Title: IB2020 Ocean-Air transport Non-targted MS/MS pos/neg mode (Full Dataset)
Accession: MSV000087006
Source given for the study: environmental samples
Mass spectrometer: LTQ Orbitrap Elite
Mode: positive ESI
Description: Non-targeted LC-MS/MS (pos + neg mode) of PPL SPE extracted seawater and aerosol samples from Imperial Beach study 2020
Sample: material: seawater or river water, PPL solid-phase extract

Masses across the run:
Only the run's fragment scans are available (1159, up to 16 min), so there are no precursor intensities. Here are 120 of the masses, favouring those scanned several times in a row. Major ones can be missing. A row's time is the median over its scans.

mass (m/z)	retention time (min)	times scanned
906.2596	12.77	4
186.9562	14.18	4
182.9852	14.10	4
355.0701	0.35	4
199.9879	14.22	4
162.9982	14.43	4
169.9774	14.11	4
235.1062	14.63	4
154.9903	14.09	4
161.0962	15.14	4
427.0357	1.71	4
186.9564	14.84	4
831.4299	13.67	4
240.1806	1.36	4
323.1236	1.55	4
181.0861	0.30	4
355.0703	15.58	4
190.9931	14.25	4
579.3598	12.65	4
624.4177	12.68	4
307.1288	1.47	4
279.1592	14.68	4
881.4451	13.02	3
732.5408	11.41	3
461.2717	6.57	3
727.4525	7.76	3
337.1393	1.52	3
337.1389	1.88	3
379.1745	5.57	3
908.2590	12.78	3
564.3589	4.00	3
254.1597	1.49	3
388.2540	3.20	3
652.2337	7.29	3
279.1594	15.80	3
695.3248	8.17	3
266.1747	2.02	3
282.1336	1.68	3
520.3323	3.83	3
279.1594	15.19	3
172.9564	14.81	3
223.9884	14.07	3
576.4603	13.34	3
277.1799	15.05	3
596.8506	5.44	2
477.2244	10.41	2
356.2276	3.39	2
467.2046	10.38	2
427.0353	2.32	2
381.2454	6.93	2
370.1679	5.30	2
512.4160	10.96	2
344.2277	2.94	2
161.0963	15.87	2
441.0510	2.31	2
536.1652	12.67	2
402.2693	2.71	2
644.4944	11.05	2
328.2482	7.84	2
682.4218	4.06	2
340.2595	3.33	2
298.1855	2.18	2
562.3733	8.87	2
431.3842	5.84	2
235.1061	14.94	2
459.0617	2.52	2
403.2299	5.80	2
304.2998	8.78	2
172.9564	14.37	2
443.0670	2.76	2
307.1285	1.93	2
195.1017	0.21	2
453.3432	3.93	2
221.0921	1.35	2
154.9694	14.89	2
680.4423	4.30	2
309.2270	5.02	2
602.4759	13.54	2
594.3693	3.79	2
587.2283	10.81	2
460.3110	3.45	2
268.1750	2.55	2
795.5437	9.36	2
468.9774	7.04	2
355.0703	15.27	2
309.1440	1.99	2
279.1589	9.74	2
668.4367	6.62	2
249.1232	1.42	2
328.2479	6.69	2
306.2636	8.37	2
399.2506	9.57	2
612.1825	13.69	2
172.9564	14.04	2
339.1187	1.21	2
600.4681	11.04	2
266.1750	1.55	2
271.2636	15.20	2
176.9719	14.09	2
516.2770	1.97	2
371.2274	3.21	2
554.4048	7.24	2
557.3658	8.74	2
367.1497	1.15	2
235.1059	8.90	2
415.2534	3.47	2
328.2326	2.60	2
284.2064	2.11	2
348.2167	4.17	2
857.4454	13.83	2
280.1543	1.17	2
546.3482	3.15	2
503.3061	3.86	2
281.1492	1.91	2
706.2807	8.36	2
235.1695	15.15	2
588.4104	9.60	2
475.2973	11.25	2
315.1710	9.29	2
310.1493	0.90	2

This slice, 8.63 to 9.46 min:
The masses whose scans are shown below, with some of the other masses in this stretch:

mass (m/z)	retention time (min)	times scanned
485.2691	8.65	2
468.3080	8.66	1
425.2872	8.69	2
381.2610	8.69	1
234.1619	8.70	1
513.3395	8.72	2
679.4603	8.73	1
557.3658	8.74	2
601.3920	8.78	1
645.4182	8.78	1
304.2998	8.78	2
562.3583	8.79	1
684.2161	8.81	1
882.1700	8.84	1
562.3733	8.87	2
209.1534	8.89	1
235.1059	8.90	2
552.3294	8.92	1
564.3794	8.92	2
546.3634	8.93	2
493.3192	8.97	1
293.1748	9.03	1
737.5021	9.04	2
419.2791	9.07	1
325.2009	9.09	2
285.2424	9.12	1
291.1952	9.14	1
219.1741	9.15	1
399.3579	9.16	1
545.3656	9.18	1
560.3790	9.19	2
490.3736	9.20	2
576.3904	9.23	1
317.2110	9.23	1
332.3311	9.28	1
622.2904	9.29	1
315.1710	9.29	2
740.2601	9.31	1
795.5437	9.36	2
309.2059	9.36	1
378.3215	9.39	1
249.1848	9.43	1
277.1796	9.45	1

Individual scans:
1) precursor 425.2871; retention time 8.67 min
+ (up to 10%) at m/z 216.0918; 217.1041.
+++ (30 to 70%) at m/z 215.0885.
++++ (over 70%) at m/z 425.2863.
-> Likely formula C22H42O6 ([M+Na]+, ion C22H42NaO6+). (p = 0.75).
Peaks:
  m/z 425.2863 C22H42NaO6+ (precursor)
  m/z 217.1041 C8H18NaO5+
  m/z 215.0885 C8H16NaO5+

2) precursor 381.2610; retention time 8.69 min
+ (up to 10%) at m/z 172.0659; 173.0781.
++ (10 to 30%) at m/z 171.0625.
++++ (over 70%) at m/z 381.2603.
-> Best ion formula, uncertain: C20H38NaO5+. (p = 0.67).
Peaks:
  m/z 381.2603 C20H38NaO5+ (precursor)
  m/z 173.0781 C6H14NaO4+
  m/z 171.0625 C6H12NaO4+

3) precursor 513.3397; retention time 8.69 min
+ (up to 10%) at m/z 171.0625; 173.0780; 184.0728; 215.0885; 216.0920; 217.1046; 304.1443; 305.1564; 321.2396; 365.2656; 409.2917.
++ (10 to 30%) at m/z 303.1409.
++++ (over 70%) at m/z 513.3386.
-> Likely formula C26H50O8 ([M+Na]+, ion C26H50NaO8+). (p = 0.76).
Peaks:
  m/z 513.3386 C26H50NaO8+ (precursor)
  m/z 409.2917 C22H42NaO5+
  m/z 365.2656 C20H38NaO4+
  m/z 305.1564 C12H26NaO7+
  m/z 303.1409 C12H24NaO7+
  m/z 217.1046 C8H18NaO5+
  m/z 215.0885 C8H16NaO5+
  m/z 171.0625 C6H12NaO4+

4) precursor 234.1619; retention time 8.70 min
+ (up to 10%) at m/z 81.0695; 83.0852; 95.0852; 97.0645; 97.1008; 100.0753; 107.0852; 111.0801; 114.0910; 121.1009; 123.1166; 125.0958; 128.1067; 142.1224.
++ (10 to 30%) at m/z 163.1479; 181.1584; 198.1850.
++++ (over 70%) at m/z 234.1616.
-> Best ion formula, uncertain: C12H25ClNO+. (p = 0.79).
Peaks:
  m/z 234.1616 C12H25ClNO+ (precursor)
  m/z 198.1850 C12H24NO+ (loss of HCl)
  m/z 142.1224 C8H16NO+ (loss of C4H9Cl)
  m/z 128.1067 C7H14NO+
  m/z 125.0958 C8H13O+
  m/z 123.1166 C9H15+
  m/z 121.1009 C9H13+
  m/z 114.0910 C6H12NO+
  m/z 111.0801 C7H11O+
  m/z 107.0852 C8H11+
  m/z 100.0753 C5H10NO+
  m/z 97.1008 C7H13+
  m/z 97.0645 C6H9O+
  m/z 95.0852 C7H11+
  m/z 83.0852 C6H11+
  m/z 81.0695 C6H9+

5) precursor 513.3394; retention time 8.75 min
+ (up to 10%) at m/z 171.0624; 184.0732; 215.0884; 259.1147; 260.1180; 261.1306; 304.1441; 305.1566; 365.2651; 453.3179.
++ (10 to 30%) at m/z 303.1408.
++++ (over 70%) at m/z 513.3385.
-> Likely formula C26H50O8 ([M+Na]+, ion C26H50NaO8+). This scan alone may not settle the call. (p = 0.71).
Peaks:
  m/z 513.3385 C26H50NaO8+ (precursor)
  m/z 453.3179 C24H46NaO6+ (loss of C2H4O2)
  m/z 365.2651 C20H38NaO4+
  m/z 303.1408 C12H24NaO7+
  m/z 261.1306 C10H22NaO6+
  m/z 259.1147 C10H20NaO6+
  m/z 215.0884 C8H16NaO5+
  m/z 171.0624 C6H12NaO4+

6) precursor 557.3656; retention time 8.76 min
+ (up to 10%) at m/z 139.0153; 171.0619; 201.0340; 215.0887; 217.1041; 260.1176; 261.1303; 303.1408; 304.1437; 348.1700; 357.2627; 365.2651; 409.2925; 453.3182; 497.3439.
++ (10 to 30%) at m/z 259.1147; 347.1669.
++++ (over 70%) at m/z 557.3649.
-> Best ion formula, uncertain: C28H54NaO9+. (p = 0.68).
Peaks:
  m/z 557.3649 C28H54NaO9+ (precursor)
  m/z 497.3439 C26H50NaO7+ (loss of C2H4O2)
  m/z 365.2651 C20H38NaO4+
  m/z 357.2627 C20H37O5+
  m/z 347.1669 C14H28NaO8+
  m/z 303.1408 C12H24NaO7+
  m/z 261.1303 C10H22NaO6+
  m/z 259.1147 C10H20NaO6+
  m/z 217.1041 C8H18NaO5+
  m/z 215.0887 C8H16NaO5+
  m/z 171.0619 C6H12NaO4+

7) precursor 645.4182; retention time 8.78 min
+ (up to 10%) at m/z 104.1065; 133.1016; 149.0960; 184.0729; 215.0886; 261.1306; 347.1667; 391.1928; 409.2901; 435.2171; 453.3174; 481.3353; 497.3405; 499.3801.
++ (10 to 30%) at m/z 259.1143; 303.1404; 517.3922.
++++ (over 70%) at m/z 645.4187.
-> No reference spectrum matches. Formula: undetermined. Low-mass fragments fit 149.0960 C10H13O+, 104.1065 C5H14NO+. Possible markers: 104.1065 (choline).

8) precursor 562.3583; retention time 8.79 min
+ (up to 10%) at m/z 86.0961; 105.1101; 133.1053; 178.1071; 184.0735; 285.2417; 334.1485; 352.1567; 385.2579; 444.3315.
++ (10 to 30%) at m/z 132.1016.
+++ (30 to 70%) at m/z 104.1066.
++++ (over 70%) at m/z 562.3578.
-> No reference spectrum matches. Formula candidates: C28H52NO10+, score 0.84. Assuming C28H52NO10+: fragment formulas: 444.3315 C24H46NO6+, 178.1071 C7H16NO4+.

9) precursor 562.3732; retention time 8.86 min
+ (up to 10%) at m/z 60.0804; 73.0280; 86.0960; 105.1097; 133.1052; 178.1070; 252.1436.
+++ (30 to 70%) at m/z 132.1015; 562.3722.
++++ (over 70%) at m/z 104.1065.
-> [M+H]+ of C32H51NO7; a weak lead is LDGCC 22:6, CCC=CCC=CCC=CCC=CCC=CCC=CCCC(=O)OCC(O)COC(OCC[N+](C)(C)C)C(=O)[O-] or something close to it. (p = 0.65).
Peaks:
  m/z 562.3722 C32H52NO7+ (precursor)
  m/z 178.1070 C7H16NO4+
  m/z 132.1015 C6H14NO2+
  m/z 104.1065 C5H14NO+

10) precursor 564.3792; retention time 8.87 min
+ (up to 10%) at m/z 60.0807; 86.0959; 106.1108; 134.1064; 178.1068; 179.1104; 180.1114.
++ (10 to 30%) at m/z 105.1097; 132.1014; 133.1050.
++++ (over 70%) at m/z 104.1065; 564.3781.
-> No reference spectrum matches. Formula candidates: C34H50N3O4+, score 0.32. Low-mass fragments fit 132.1014 C6H14NO2+, 104.1065 C5H14NO+. Possible markers: 104.1065 (choline).

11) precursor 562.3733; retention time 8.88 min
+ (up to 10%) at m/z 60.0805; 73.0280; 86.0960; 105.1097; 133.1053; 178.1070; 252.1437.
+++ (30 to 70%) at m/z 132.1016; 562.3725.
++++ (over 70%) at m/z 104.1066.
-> [M+H]+ of C32H51NO7; a weak lead is LDGCC 22:6, CCC=CCC=CCC=CCC=CCC=CCC=CCCC(=O)OCC(O)COC(OCC[N+](C)(C)C)C(=O)[O-] or something close to it. (p = 0.66).
Peaks:
  m/z 562.3725 C32H52NO7+ (precursor)
  m/z 178.1070 C7H16NO4+
  m/z 132.1016 C6H14NO2+
  m/z 104.1066 C5H14NO+

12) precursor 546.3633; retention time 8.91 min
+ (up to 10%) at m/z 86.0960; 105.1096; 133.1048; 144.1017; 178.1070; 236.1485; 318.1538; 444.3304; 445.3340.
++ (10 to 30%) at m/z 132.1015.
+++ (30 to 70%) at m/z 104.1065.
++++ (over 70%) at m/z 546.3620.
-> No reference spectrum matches. Formula candidates: C28H52NO9+, score 0.86. Assuming C28H52NO9+: fragments: 444.3304 C24H46NO6+, 132.1015 C6H14NO2+, 104.1065 C5H14NO+.

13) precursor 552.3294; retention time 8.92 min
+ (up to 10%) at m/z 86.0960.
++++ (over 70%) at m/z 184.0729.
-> Ion formula C26H51NO9P+; adduct and structure open. (p = 0.91).
Peaks:
  m/z 184.0729 C5H15NO4P+

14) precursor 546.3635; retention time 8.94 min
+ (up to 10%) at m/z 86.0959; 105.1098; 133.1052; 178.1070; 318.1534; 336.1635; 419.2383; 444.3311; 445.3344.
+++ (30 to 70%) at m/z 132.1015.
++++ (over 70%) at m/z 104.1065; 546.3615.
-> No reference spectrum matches. Formula candidates: C28H52NO9+, score 0.79. Assuming C28H52NO9+: fragment formulas: 444.3311 C24H46NO6+, 132.1015 C6H14NO2+, 104.1065 C5H14NO+, 86.0959 C5H12N+.

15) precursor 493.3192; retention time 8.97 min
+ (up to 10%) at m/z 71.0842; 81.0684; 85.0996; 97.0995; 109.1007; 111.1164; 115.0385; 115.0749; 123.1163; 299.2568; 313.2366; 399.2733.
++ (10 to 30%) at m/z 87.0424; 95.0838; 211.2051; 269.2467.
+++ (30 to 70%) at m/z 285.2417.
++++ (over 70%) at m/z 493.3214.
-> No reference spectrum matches. Formula candidates: C25H49O7S+, score 0.48. Low-mass fragments fit 123.1163 C9H15+, 115.0749 C6H11O2+, 115.0385 C5H7O3+, 111.1164 C8H15+, 109.1007 C8H13+.

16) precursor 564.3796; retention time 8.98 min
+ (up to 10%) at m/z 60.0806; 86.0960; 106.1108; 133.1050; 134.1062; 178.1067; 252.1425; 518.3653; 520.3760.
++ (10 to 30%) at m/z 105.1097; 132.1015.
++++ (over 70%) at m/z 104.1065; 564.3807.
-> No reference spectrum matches. Formula candidates: C34H50N3O4+, score 0.29. Low-mass fragments fit 132.1015 C6H14NO2+, 104.1065 C5H14NO+. Possible markers: 104.1065 (choline).

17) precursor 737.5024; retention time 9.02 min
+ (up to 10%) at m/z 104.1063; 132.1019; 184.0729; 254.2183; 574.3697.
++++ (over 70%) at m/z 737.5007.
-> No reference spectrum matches. Formula: undetermined. Low-mass fragments fit 132.1019 C6H14NO2+, 104.1063 C5H14NO+. Possible markers: 104.1063 (choline).

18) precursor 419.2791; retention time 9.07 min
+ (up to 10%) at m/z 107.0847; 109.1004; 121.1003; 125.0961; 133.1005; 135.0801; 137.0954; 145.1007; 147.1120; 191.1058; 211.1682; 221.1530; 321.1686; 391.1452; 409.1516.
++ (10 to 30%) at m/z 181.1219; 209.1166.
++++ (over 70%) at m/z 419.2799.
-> Ion formula C25H39O5+; adduct and structure open. (p = 1.00). Class: Prenol lipids.
Peaks:
  m/z 419.2799 C25H39O5+ (precursor)
  m/z 321.1686 C18H25O5+ (loss of C7H14)
  m/z 221.1530 C14H21O2+
  m/z 211.1682 C13H23O2+
  m/z 209.1166 C12H17O3+
  m/z 191.1058 C12H15O2+
  m/z 181.1219 C11H17O2+
  m/z 145.1007 C11H13+
  m/z 137.0954 C9H13O+
  m/z 135.0801 C9H11O+
  m/z 133.1005 C10H13+
  m/z 125.0961 C8H13O+
  m/z 121.1003 C9H13+
  m/z 109.1004 C8H13+
  m/z 107.0847 C8H11+

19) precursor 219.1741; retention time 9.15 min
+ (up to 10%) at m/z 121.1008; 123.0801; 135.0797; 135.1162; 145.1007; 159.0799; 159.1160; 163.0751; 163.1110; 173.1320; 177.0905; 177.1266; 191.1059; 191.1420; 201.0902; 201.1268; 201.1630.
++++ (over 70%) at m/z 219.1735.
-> Ion formula C15H23O+; adduct and structure open. (p = 1.00).
Peaks:
  m/z 219.1735 C15H23O+ (precursor)
  m/z 201.1630 C15H21+ (loss of H2O)
  m/z 191.1420 C13H19O+ (loss of C2H4)
  m/z 177.1266 C12H17O+ (loss of C3H6)
  m/z 173.1320 C13H17+ (loss of C2H6O)
  m/z 163.1110 C11H15O+ (loss of C4H8)
  m/z 159.1160 C12H15+ (loss of C3H8O)
  m/z 145.1007 C11H13+ (loss of C4H10O)
  m/z 135.1162 C10H15+ (loss of C5H8O)
  m/z 135.0797 C9H11O+ (loss of C6H12)
  m/z 123.0801 C8H11O+ (loss of C7H12)
  m/z 121.1008 C9H13+ (loss of C6H10O)

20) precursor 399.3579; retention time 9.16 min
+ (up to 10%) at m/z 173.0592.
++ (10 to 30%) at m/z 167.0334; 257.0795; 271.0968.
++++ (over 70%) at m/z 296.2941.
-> [M+H]+ of C23H46N2O3; probably pendecamaine, CCCCCCCCCCCCCCCC(=O)NCCC[N+](C)(C)CC(=O)[O-] or a near isomer. (p = 0.79). Class: Carboxylic acids and derivatives.
Peaks:
  m/z 296.2941 C19H38NO+

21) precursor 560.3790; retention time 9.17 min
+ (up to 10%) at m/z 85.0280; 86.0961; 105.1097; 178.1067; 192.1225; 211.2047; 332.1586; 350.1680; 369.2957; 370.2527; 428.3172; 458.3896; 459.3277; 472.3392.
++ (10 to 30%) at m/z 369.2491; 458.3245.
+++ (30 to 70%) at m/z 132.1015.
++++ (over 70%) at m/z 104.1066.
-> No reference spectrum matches. Formula: undetermined. Low-mass fragments fit 132.1015 C6H14NO2+, 104.1066 C5H14NO+, 85.0280 C4H5O2+. Possible markers: 104.1066 (choline).

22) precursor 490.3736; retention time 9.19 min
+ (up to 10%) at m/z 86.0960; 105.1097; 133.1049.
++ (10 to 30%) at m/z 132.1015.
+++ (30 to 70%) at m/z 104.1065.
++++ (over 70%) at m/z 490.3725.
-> [M+H]+ of C26H51NO7; probably LDGCC 16:0, CCCCCCCCCCCCCCCC(=O)OCC(O)COC(OCC[N+](C)(C)C)C(=O)[O-] or a near isomer. (p = 0.84).
Peaks:
  m/z 490.3725 C26H52NO7+ (precursor)
  m/z 132.1015 C6H14NO2+
  m/z 104.1065 C5H14NO+

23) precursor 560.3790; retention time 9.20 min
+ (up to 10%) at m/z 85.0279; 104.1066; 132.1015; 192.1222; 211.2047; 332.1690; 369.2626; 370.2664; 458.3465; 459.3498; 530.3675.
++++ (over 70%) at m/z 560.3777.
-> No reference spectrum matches. Formula candidates: C29H54NO9+, score 0.83. Assuming C29H54NO9+: assigned ions: 530.3675 C28H52NO8+, 458.3465 C25H48NO6+, 369.2626 C21H37O5+, 332.1690 C15H26NO7+, 211.2047 C14H27O+, 192.1222 C8H18NO4+, 132.1015 C6H14NO2+, 104.1066 C5H14NO+, 85.0279 C4H5O2+. Neutral losses: CH2O to 530.3675.

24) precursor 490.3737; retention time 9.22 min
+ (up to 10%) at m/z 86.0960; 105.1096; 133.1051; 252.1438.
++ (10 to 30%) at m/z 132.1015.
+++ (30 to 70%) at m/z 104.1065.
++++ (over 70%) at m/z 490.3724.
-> [M+H]+ of C26H51NO7; probably LDGCC 16:0, CCCCCCCCCCCCCCCC(=O)OCC(O)COC(OCC[N+](C)(C)C)C(=O)[O-] or a near isomer. (p = 0.84).
Peaks:
  m/z 490.3724 C26H52NO7+ (precursor)
  m/z 132.1015 C6H14NO2+
  m/z 104.1065 C5H14NO+

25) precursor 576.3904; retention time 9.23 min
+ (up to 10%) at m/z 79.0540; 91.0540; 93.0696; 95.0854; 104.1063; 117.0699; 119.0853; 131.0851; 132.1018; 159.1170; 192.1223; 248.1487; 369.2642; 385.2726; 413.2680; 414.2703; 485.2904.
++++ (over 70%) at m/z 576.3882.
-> Best ion formula, uncertain: C33H54NO7+. (p = 0.70).
Peaks:
  m/z 576.3882 C33H54NO7+ (precursor)
  m/z 413.2680 C26H37O4+
  m/z 385.2726 C25H37O3+
  m/z 369.2642 C24H35NO2+•
  m/z 248.1487 C11H22NO5+
  m/z 192.1223 C8H18NO4+
  m/z 159.1170 C12H15+
  m/z 132.1018 C6H14NO2+
  m/z 131.0851 C10H11+
  m/z 119.0853 C9H11+
  m/z 117.0699 C9H9+
  m/z 104.1063 C5H14NO+
  m/z 95.0854 C7H11+
  m/z 93.0696 C7H9+
  m/z 91.0540 C7H7+
  m/z 79.0540 C6H7+

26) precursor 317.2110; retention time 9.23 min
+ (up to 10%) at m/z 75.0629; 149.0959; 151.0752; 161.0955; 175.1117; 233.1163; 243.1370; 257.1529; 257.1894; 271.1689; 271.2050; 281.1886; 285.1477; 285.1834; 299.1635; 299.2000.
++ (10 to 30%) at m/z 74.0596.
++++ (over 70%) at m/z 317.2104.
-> Likely formula C20H28O3 ([M+H]+, ion C20H29O3+). (p = 0.82).
Chance of each structure for C20H28O3 [M+H]+:
  0.19 Pisiferic acid, CC(C)c1cc2c(cc1O)C1(C(=O)O)CCCC(C)(C)C1CC2
  0.05 7-oxo-13-epi-pimara-8,15-dien-18-oic acid, C=CC1(C)CCC2=C(C1)C(=O)CC1C(C)(C(=O)O)CCCC21C
  0.76 none of these
Peaks:
  m/z 317.2104 C20H29O3+ (precursor)
  m/z 299.2000 C20H27O2+ (loss of H2O)
  m/z 285.1834 C19H25O2+ (loss of CH4O)
  m/z 281.1886 C20H25O+ (loss of 2 H2O)
  m/z 271.2050 C19H27O+ (loss of CH2O2)
  m/z 271.1689 C18H23O2+ (loss of C2H6O)
  m/z 257.1894 C18H25O+ (loss of C2H4O2)
  m/z 257.1529 C17H21O2+ (loss of C3H8O)
  m/z 243.1370 C16H19O2+ (loss of C4H10O)
  m/z 233.1163 C14H17O3+ (loss of C6H12)
  m/z 175.1117 C12H15O+
  m/z 161.0955 C11H13O+
  m/z 151.0752 C9H11O2+
  m/z 149.0959 C10H13O+

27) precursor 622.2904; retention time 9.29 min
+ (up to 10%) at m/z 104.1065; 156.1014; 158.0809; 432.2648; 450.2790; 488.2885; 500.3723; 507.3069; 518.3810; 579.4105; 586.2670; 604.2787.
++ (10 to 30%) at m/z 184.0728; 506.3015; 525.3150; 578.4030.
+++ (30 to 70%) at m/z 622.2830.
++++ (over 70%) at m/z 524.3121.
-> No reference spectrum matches. Formula: undetermined. Neutral losses: H3PO4 to 524.3121. Low-mass fragments fit 156.1014 C8H14NO2+.

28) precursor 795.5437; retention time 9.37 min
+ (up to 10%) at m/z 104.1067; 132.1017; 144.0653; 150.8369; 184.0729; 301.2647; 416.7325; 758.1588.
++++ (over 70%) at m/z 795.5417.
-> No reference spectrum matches. Formula: undetermined. Low-mass fragments fit 144.0653 C6H10NO3+, 132.1017 C6H14NO2+, 104.1067 C5H14NO+. Possible markers: 104.1067 (choline).

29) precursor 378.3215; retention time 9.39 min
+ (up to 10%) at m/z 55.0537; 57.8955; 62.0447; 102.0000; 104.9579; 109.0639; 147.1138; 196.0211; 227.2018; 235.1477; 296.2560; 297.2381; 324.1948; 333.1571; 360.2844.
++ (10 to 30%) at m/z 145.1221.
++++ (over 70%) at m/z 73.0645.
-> Ion formula C20H44NO5+; adduct and structure open. (p = 0.98).
Chance of each structure:
  0.49 1,6,11,16,21-pentaoxacyclopentacosane, C1CCOCCCCOCCCCOCCCCOCCCCOC1 as [M+NH4]+
  0.06 4-[4-[4-[4-(4-aminobutoxy)butoxy]butoxy]butoxy]butan-1-ol, NCCCCOCCCCOCCCCOCCCCOCCCCO as [M+H]+
  0.45 none of these
Peaks:
  m/z 145.1221 C8H17O2+
  m/z 73.0645 C4H9O+
  m/z 55.0537 C4H7+

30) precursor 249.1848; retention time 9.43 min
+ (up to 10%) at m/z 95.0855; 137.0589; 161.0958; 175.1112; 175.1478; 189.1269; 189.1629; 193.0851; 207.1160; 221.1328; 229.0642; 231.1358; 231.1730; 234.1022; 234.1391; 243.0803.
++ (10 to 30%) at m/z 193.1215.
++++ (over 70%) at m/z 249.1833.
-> Ion formula C16H25O2+; adduct and structure open. This scan alone may not settle the call. (p = 0.97).
Peaks:
  m/z 249.1833 C16H25O2+ (precursor)
  m/z 231.1730 C16H23O+ (loss of H2O)
  m/z 193.1215 C12H17O2+ (loss of C4H8)
  m/z 189.1629 C14H21+ (loss of C2H4O2)
  m/z 189.1269 C13H17O+ (loss of C3H8O)
  m/z 175.1478 C13H19+ (loss of C3H6O2)
  m/z 175.1112 C12H15O+ (loss of C4H10O)
  m/z 161.0958 C11H13O+ (loss of C5H12O)
  m/z 137.0589 C8H9O2+
  m/z 95.0855 C7H11+

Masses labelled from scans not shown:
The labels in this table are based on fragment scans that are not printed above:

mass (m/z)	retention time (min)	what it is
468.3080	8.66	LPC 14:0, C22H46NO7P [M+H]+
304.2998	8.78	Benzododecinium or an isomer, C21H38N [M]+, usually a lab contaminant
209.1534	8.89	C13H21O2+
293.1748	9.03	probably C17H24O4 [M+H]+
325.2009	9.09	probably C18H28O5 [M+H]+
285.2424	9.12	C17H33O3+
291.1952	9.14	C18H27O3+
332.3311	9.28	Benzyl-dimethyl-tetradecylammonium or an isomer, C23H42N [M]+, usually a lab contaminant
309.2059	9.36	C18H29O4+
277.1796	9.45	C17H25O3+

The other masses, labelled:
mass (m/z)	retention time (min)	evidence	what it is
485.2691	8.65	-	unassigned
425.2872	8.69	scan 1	probably C22H42O6 [M+Na]+
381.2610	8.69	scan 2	tentatively C20H38NaO5+
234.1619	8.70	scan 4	tentatively C12H25ClNO+
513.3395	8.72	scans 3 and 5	probably C26H50O8 [M+Na]+
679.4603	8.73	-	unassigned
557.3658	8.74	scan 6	tentatively C28H54NaO9+
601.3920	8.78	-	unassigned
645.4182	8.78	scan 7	unassigned
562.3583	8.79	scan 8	unassigned
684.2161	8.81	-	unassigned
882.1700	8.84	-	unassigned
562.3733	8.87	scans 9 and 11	tentatively LDGCC 22:6 or an isomer, C32H51NO7 [M+H]+
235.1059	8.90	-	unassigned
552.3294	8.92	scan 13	C26H51NO9P+
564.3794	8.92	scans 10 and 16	unassigned
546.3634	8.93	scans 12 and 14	unassigned
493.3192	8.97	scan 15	unassigned
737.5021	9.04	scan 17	unassigned
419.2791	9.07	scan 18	C25H39O5+
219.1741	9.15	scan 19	C15H23O+
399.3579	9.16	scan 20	likely pendecamaine or an isomer, C23H46N2O3 [M+H]+, usually a lab contaminant
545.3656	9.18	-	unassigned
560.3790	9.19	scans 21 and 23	unassigned
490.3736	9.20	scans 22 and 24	likely LDGCC 16:0 or an isomer, C26H51NO7 [M+H]+
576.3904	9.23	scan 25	tentatively C33H54NO7+
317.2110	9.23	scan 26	probably C20H28O3 [M+H]+
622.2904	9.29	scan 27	unassigned
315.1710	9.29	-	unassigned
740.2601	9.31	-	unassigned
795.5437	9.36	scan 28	unassigned
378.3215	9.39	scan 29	C20H44NO5+
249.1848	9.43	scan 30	probably C16H25O2+